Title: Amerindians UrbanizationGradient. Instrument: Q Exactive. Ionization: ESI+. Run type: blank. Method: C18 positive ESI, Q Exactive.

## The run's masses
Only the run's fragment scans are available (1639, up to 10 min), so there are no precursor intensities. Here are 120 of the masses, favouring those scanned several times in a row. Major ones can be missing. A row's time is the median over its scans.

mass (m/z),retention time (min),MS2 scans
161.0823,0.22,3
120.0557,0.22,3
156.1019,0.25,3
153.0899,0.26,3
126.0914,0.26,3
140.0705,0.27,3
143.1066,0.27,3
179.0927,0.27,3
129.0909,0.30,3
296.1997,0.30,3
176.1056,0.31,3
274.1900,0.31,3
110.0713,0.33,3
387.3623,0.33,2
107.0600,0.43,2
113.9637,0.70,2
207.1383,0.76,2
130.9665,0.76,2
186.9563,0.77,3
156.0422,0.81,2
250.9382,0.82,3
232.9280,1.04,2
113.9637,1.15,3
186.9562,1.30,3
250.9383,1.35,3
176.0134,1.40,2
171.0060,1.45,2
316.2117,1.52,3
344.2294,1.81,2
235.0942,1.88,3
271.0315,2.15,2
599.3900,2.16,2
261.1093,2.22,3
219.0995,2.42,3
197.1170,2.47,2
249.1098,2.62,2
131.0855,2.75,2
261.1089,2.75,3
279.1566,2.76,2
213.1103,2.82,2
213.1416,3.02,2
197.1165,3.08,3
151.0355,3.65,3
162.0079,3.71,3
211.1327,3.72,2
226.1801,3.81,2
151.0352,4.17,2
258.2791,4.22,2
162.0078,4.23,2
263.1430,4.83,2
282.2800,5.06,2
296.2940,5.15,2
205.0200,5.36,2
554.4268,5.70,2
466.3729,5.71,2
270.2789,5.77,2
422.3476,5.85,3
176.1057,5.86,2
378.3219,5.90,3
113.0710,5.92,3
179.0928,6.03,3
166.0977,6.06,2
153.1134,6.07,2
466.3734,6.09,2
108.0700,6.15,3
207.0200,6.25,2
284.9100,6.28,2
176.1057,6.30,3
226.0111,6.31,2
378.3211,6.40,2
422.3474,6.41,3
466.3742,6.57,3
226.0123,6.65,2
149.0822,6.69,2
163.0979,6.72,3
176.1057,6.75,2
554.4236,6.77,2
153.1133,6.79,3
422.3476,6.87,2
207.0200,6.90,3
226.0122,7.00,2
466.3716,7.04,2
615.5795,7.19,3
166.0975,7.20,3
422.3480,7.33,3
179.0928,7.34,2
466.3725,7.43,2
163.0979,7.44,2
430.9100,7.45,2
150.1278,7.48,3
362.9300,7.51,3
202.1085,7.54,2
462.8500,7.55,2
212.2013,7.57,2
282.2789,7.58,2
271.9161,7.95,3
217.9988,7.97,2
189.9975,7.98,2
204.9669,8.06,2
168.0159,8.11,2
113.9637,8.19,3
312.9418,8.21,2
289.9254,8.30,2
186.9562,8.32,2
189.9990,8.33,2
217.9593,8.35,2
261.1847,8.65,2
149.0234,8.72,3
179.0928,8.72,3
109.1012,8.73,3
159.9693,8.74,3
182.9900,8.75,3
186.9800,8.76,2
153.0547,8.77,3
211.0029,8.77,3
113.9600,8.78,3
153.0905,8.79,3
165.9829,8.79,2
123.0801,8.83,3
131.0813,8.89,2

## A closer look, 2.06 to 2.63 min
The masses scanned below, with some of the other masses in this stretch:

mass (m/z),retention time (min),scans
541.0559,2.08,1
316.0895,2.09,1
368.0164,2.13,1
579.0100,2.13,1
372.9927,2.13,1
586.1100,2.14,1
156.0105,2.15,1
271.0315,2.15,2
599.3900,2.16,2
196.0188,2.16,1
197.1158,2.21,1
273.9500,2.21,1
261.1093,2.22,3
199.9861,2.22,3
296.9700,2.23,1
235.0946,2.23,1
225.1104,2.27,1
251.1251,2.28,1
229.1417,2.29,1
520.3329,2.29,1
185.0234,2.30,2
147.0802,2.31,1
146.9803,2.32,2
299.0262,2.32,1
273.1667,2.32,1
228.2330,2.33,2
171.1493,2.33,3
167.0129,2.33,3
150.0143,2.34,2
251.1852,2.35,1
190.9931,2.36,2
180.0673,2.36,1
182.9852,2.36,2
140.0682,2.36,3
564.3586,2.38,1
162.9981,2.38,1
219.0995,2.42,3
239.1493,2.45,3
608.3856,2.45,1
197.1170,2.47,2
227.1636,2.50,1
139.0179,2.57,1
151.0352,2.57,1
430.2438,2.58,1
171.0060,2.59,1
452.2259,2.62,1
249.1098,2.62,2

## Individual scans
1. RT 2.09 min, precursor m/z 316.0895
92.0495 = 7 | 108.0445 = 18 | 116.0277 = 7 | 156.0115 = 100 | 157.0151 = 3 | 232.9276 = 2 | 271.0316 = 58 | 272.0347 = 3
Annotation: Best ion formula, uncertain: C13H15N3NaO5+. Another ion of the same compound would help confirm this. Some main peaks are unassigned, so the spectrum may be mixed.

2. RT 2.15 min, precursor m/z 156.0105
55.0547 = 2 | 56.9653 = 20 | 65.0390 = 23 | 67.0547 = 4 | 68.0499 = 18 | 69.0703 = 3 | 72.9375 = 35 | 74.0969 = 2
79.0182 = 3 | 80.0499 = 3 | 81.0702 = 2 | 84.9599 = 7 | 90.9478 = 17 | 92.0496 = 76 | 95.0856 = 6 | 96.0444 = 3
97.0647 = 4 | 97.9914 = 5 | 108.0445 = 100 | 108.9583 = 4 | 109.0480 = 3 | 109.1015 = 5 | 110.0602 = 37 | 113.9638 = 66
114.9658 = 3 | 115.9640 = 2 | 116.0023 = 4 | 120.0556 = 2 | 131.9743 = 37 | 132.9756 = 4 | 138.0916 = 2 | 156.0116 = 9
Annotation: Likely formula C6H5NO2S ([M+H]+, ion C6H6NO2S+).
Annotated peaks: 65.0390 C5H5+ loss of CHNO2S; 68.0499 C4H6N+ loss of C2O2S; 92.0496 C6H6N+ loss of O2S; 108.0445 C6H6NO+ loss of OS; 113.9638 C3NO2S+ loss of C3H6; 156.0116 C6H6NO2S+ (precursor)

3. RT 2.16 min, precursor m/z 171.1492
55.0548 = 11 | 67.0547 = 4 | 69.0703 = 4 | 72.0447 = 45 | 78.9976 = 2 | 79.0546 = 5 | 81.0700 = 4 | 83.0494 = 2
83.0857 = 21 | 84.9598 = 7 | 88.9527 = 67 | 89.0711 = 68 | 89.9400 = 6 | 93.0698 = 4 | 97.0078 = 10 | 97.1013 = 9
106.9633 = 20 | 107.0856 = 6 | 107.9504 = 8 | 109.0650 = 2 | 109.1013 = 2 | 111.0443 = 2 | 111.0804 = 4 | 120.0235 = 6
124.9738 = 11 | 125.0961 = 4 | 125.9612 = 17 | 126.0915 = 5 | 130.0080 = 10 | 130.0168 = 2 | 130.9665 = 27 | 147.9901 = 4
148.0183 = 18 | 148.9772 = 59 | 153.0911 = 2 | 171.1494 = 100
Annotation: Likely formula C9H18N2O ([M+H]+, ion C9H19N2O+).

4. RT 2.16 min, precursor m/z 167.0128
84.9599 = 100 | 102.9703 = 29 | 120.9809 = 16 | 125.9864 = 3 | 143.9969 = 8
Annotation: Reads as inorganic or metal-containing ion.

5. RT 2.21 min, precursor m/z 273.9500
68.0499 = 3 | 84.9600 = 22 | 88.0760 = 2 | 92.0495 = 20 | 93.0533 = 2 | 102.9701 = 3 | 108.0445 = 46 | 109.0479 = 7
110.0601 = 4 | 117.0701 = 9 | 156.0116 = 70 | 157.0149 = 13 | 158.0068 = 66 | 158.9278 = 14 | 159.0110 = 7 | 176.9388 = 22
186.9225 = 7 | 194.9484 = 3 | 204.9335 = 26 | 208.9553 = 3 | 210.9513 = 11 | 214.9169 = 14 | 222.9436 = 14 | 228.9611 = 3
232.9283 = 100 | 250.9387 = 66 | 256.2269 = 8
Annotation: Reads as inorganic or metal-containing ion. This scan alone may not settle the call.

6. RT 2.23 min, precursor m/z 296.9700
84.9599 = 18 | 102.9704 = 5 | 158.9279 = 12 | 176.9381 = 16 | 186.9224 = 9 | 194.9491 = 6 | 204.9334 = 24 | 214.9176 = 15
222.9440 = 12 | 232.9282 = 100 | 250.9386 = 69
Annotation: Reads as inorganic or metal-containing ion.

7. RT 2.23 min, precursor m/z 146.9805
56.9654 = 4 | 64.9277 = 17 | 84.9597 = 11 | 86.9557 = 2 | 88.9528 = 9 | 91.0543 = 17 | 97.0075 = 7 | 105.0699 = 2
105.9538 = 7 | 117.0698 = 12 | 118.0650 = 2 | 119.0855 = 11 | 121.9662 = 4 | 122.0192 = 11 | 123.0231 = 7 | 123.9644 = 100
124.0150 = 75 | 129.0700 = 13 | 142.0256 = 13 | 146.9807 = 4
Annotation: Unknown.

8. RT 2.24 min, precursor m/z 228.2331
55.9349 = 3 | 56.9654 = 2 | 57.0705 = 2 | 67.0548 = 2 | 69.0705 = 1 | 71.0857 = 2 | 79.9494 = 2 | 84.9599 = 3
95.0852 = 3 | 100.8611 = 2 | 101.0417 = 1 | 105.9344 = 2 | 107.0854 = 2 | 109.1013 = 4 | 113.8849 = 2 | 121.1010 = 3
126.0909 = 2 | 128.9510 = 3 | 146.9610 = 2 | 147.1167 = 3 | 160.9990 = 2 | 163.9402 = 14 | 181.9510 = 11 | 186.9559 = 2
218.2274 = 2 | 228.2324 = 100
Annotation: Reads as inorganic or metal-containing ion. This scan alone may not settle the call.

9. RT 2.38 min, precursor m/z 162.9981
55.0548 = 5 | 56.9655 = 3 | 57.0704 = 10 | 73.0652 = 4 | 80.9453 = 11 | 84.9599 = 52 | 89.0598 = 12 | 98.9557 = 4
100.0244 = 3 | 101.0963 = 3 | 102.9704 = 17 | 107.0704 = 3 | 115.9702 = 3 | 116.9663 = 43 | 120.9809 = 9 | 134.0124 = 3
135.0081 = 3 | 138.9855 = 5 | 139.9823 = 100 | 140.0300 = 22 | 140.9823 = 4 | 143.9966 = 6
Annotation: Reads as inorganic or metal-containing ion.

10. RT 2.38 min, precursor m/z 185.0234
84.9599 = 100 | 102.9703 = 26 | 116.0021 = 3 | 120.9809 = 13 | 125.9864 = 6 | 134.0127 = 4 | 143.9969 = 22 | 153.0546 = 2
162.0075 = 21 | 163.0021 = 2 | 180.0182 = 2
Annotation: Probably not a sample metabolite as such: calcium adduct ion, CaC5H9N2O3+.

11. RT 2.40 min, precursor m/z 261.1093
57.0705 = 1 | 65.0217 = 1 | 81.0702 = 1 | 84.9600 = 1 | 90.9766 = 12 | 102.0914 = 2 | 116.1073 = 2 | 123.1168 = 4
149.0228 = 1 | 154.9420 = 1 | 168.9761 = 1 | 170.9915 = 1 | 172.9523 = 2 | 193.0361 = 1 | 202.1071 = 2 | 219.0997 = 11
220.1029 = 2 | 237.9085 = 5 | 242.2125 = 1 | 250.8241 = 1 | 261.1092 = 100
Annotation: Best ion formula, uncertain: C13H18NaO4+. The call may need more than this one scan.

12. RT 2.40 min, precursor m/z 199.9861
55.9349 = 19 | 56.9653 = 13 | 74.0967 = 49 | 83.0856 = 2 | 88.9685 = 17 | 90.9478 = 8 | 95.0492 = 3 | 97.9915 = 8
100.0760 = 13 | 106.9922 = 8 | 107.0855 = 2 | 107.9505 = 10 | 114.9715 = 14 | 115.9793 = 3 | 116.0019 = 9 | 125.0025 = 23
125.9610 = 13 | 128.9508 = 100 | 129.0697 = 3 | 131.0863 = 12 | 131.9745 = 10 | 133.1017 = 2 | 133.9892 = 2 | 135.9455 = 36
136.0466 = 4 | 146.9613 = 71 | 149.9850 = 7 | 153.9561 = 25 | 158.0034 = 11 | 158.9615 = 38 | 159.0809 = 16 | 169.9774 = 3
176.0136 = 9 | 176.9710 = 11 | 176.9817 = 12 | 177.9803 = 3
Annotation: Reads as inorganic or metal-containing ion.

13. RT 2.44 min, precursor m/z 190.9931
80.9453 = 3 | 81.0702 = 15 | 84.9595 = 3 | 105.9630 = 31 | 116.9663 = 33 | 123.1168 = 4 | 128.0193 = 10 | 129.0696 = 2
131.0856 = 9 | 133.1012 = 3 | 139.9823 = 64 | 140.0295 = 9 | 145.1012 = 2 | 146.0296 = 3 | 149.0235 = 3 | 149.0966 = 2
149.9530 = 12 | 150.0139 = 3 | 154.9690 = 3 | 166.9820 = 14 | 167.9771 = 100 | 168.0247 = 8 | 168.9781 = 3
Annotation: Reads as inorganic or metal-containing ion.

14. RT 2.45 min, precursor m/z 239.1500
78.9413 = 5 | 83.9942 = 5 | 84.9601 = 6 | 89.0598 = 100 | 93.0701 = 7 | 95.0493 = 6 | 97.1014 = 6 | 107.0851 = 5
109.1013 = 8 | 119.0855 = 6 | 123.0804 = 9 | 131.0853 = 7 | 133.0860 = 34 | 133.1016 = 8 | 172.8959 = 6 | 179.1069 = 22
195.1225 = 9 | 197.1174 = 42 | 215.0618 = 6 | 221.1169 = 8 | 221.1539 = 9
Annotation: Best ion formula, uncertain: C10H23O6+.
Annotated peaks: 89.0598 C4H9O2+; 93.0701 C7H9+; 95.0493 C6H7O+; 97.1014 C7H13+; 107.0851 C8H11+; 109.1013 C8H13+; 119.0855 C9H11+; 123.0804 C8H11O+; 131.0853 C10H11+; 133.0860 C6H13O3+; 195.1225 C8H19O5+ loss of C2H4O

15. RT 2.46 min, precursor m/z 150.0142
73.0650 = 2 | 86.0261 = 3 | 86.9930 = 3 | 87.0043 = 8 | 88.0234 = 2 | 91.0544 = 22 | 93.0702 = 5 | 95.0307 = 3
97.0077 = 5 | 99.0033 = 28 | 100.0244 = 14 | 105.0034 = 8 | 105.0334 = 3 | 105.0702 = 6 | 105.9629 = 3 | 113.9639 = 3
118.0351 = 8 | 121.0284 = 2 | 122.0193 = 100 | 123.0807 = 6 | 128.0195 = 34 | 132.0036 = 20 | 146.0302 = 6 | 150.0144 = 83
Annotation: Neutral losses: H2O to 132.0036, CO to 122.0193.

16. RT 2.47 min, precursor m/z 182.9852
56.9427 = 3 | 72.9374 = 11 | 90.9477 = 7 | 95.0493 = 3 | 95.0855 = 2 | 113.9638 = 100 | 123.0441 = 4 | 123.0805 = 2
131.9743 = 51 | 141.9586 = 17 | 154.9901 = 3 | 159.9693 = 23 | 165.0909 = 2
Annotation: Reads as inorganic or metal-containing ion.

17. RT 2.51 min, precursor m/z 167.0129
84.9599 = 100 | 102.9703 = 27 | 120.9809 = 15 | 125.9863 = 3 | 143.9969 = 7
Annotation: Reads as inorganic or metal-containing ion.

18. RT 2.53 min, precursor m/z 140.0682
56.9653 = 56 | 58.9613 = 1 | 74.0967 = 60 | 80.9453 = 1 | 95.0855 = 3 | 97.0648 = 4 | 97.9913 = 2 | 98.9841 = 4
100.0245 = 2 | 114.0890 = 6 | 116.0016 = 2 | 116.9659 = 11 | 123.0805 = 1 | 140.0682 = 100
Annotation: No confident match or formula.

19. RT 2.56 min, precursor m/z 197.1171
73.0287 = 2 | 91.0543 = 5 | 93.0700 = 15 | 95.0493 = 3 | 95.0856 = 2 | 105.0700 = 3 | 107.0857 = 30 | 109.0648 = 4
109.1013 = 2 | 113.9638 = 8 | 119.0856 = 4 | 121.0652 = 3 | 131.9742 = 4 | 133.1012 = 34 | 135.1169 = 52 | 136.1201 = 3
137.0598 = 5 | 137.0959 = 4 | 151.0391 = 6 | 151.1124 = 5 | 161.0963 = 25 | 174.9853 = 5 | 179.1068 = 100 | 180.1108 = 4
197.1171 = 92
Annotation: Level 2: Loliolide | C11H16O3 | [M+H]+ | CC1(C)CC(O)CC2(C)OC(=O)C=C12 Stereochemistry is not determined. Class: Benzofurans.
Annotated peaks: 91.0543 C7H7+; 93.0700 C7H9+; 95.0493 C6H7O+; 95.0856 C7H11+; 105.0700 C8H9+ loss of C3H8O3; 107.0857 C8H11+ loss of C3H6O3; 109.0648 C7H9O+ loss of C4H8O2; 109.1013 C8H13+ loss of C3H4O3; 119.0856 C9H11+ loss of C2H6O3; 121.0652 C8H9O+ loss of C3H8O2; 133.1012 C10H13+ loss of CH2O2 + H2O; 135.1169 C10H15+ loss of CH2O3; 137.0598 C8H9O2+ loss of C3H8O; 137.0959 C9H13O+ loss of C2H4O2; 151.1124 C10H15O+ loss of CH2O2; 161.0963 C11H13O+ loss of 2 H2O; 179.1068 C11H15O2+ loss of H2O; 197.1171 C11H17O3+ (precursor)

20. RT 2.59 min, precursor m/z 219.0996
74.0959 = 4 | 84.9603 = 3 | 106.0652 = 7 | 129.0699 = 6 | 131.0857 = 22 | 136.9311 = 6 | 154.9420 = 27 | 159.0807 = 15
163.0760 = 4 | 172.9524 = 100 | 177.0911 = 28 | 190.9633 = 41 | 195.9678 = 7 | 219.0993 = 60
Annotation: Appears at about the same time as scan 19, and together they fit one molecule, C11H16O3, as [M+H]+ there and [M+Na]+ here. From this scan alone: Reads as inorganic or metal-containing ion. This scan alone may not settle the call.

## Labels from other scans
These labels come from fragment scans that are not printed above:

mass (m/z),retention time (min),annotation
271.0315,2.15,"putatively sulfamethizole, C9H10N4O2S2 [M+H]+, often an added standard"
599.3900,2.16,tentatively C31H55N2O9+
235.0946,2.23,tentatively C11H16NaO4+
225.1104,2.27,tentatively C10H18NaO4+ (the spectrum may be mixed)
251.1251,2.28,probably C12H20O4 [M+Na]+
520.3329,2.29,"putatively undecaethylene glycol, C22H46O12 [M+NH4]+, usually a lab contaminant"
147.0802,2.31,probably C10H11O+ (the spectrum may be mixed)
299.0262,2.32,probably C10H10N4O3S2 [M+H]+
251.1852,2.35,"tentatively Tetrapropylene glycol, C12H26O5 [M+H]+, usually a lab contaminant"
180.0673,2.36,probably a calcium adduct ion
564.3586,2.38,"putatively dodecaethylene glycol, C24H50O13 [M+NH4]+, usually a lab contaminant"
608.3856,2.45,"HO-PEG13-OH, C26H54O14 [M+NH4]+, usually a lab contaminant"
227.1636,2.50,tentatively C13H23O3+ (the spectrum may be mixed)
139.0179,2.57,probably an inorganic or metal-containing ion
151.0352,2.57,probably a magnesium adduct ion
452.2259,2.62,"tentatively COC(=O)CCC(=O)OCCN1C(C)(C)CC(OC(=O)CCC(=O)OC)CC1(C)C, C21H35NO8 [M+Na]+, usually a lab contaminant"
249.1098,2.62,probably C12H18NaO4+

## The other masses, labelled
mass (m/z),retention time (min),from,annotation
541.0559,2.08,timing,"probably [2M+H]+ of the molecule that gives 271.0315 (putatively sulfamethizole), often an added standard"
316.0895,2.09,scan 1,tentatively C13H15N3NaO5+ (the spectrum may be mixed)
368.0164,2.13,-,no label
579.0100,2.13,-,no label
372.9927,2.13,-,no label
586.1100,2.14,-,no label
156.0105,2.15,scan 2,probably C6H5NO2S [M+H]+
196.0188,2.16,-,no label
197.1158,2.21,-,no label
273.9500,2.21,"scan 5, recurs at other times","probably an inorganic or metal-containing ion (perhaps background, or a peak's tail)"
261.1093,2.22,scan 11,tentatively C13H18NaO4+
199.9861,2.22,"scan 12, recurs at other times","probably an inorganic or metal-containing ion (perhaps background, or a peak's tail)"
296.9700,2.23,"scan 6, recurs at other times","probably an inorganic or metal-containing ion (perhaps background, or a peak's tail)"
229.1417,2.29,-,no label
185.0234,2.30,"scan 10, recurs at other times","probably a calcium adduct ion (perhaps background, or a peak's tail)"
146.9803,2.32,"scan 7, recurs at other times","no label (perhaps background, or a peak's tail)"
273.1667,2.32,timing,"probably [M+Na]+ of the molecule that gives 251.1852 (tentatively Tetrapropylene glycol), usually a lab contaminant"
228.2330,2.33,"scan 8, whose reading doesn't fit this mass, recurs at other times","no label (perhaps background, or a peak's tail)"
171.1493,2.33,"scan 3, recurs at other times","probably C9H18N2O [M+H]+ (perhaps background, or a peak's tail)"
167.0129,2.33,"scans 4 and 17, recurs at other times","probably an inorganic or metal-containing ion (perhaps background, or a peak's tail)"
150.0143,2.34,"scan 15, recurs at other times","no label (perhaps background, or a peak's tail)"
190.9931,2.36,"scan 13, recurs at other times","probably an inorganic or metal-containing ion (perhaps background, or a peak's tail)"
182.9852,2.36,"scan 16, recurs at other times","probably an inorganic or metal-containing ion (perhaps background, or a peak's tail)"
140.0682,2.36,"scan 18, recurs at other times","no label (perhaps background, or a peak's tail)"
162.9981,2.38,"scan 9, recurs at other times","probably an inorganic or metal-containing ion (perhaps background, or a peak's tail)"
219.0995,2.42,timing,probably [M+Na]+ of the molecule that gives 197.1170 (putatively Loliolide)
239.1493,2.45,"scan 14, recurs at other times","tentatively C10H23O6+ (perhaps background, or a peak's tail)"
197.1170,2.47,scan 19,"putatively Loliolide, C11H16O3 [M+H]+"
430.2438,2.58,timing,"probably [M+H]+ of the molecule that gives 452.2259 (C21H35NO8), usually a lab contaminant"
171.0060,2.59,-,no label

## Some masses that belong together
- At 2.15 min, 2 masses probably come from one molecule, putatively sulfamethizole (C9H10N4O2S2), often an added standard: 271.0315 [M+H]+ and 541.0559 [2M+H]+.
- At 2.35 min, 2 masses probably come from one molecule, tentatively Tetrapropylene glycol (C12H26O5), usually a lab contaminant: 251.1852 [M+H]+ and 273.1667 [M+Na]+.
- At 2.47 min, 2 masses probably come from one molecule, putatively Loliolide (C11H16O3): 197.1170 [M+H]+ and 219.0995 [M+Na]+.
- At 2.62 min, 2 masses probably come from one molecule, tentatively COC(=O)CCC(=O)OCCN1C(C)(C)CC(OC(=O)CCC(=O)OC)CC1(C)C (C21H35NO8), usually a lab contaminant: 452.2259 [M+Na]+ and 430.2438 [M+H]+.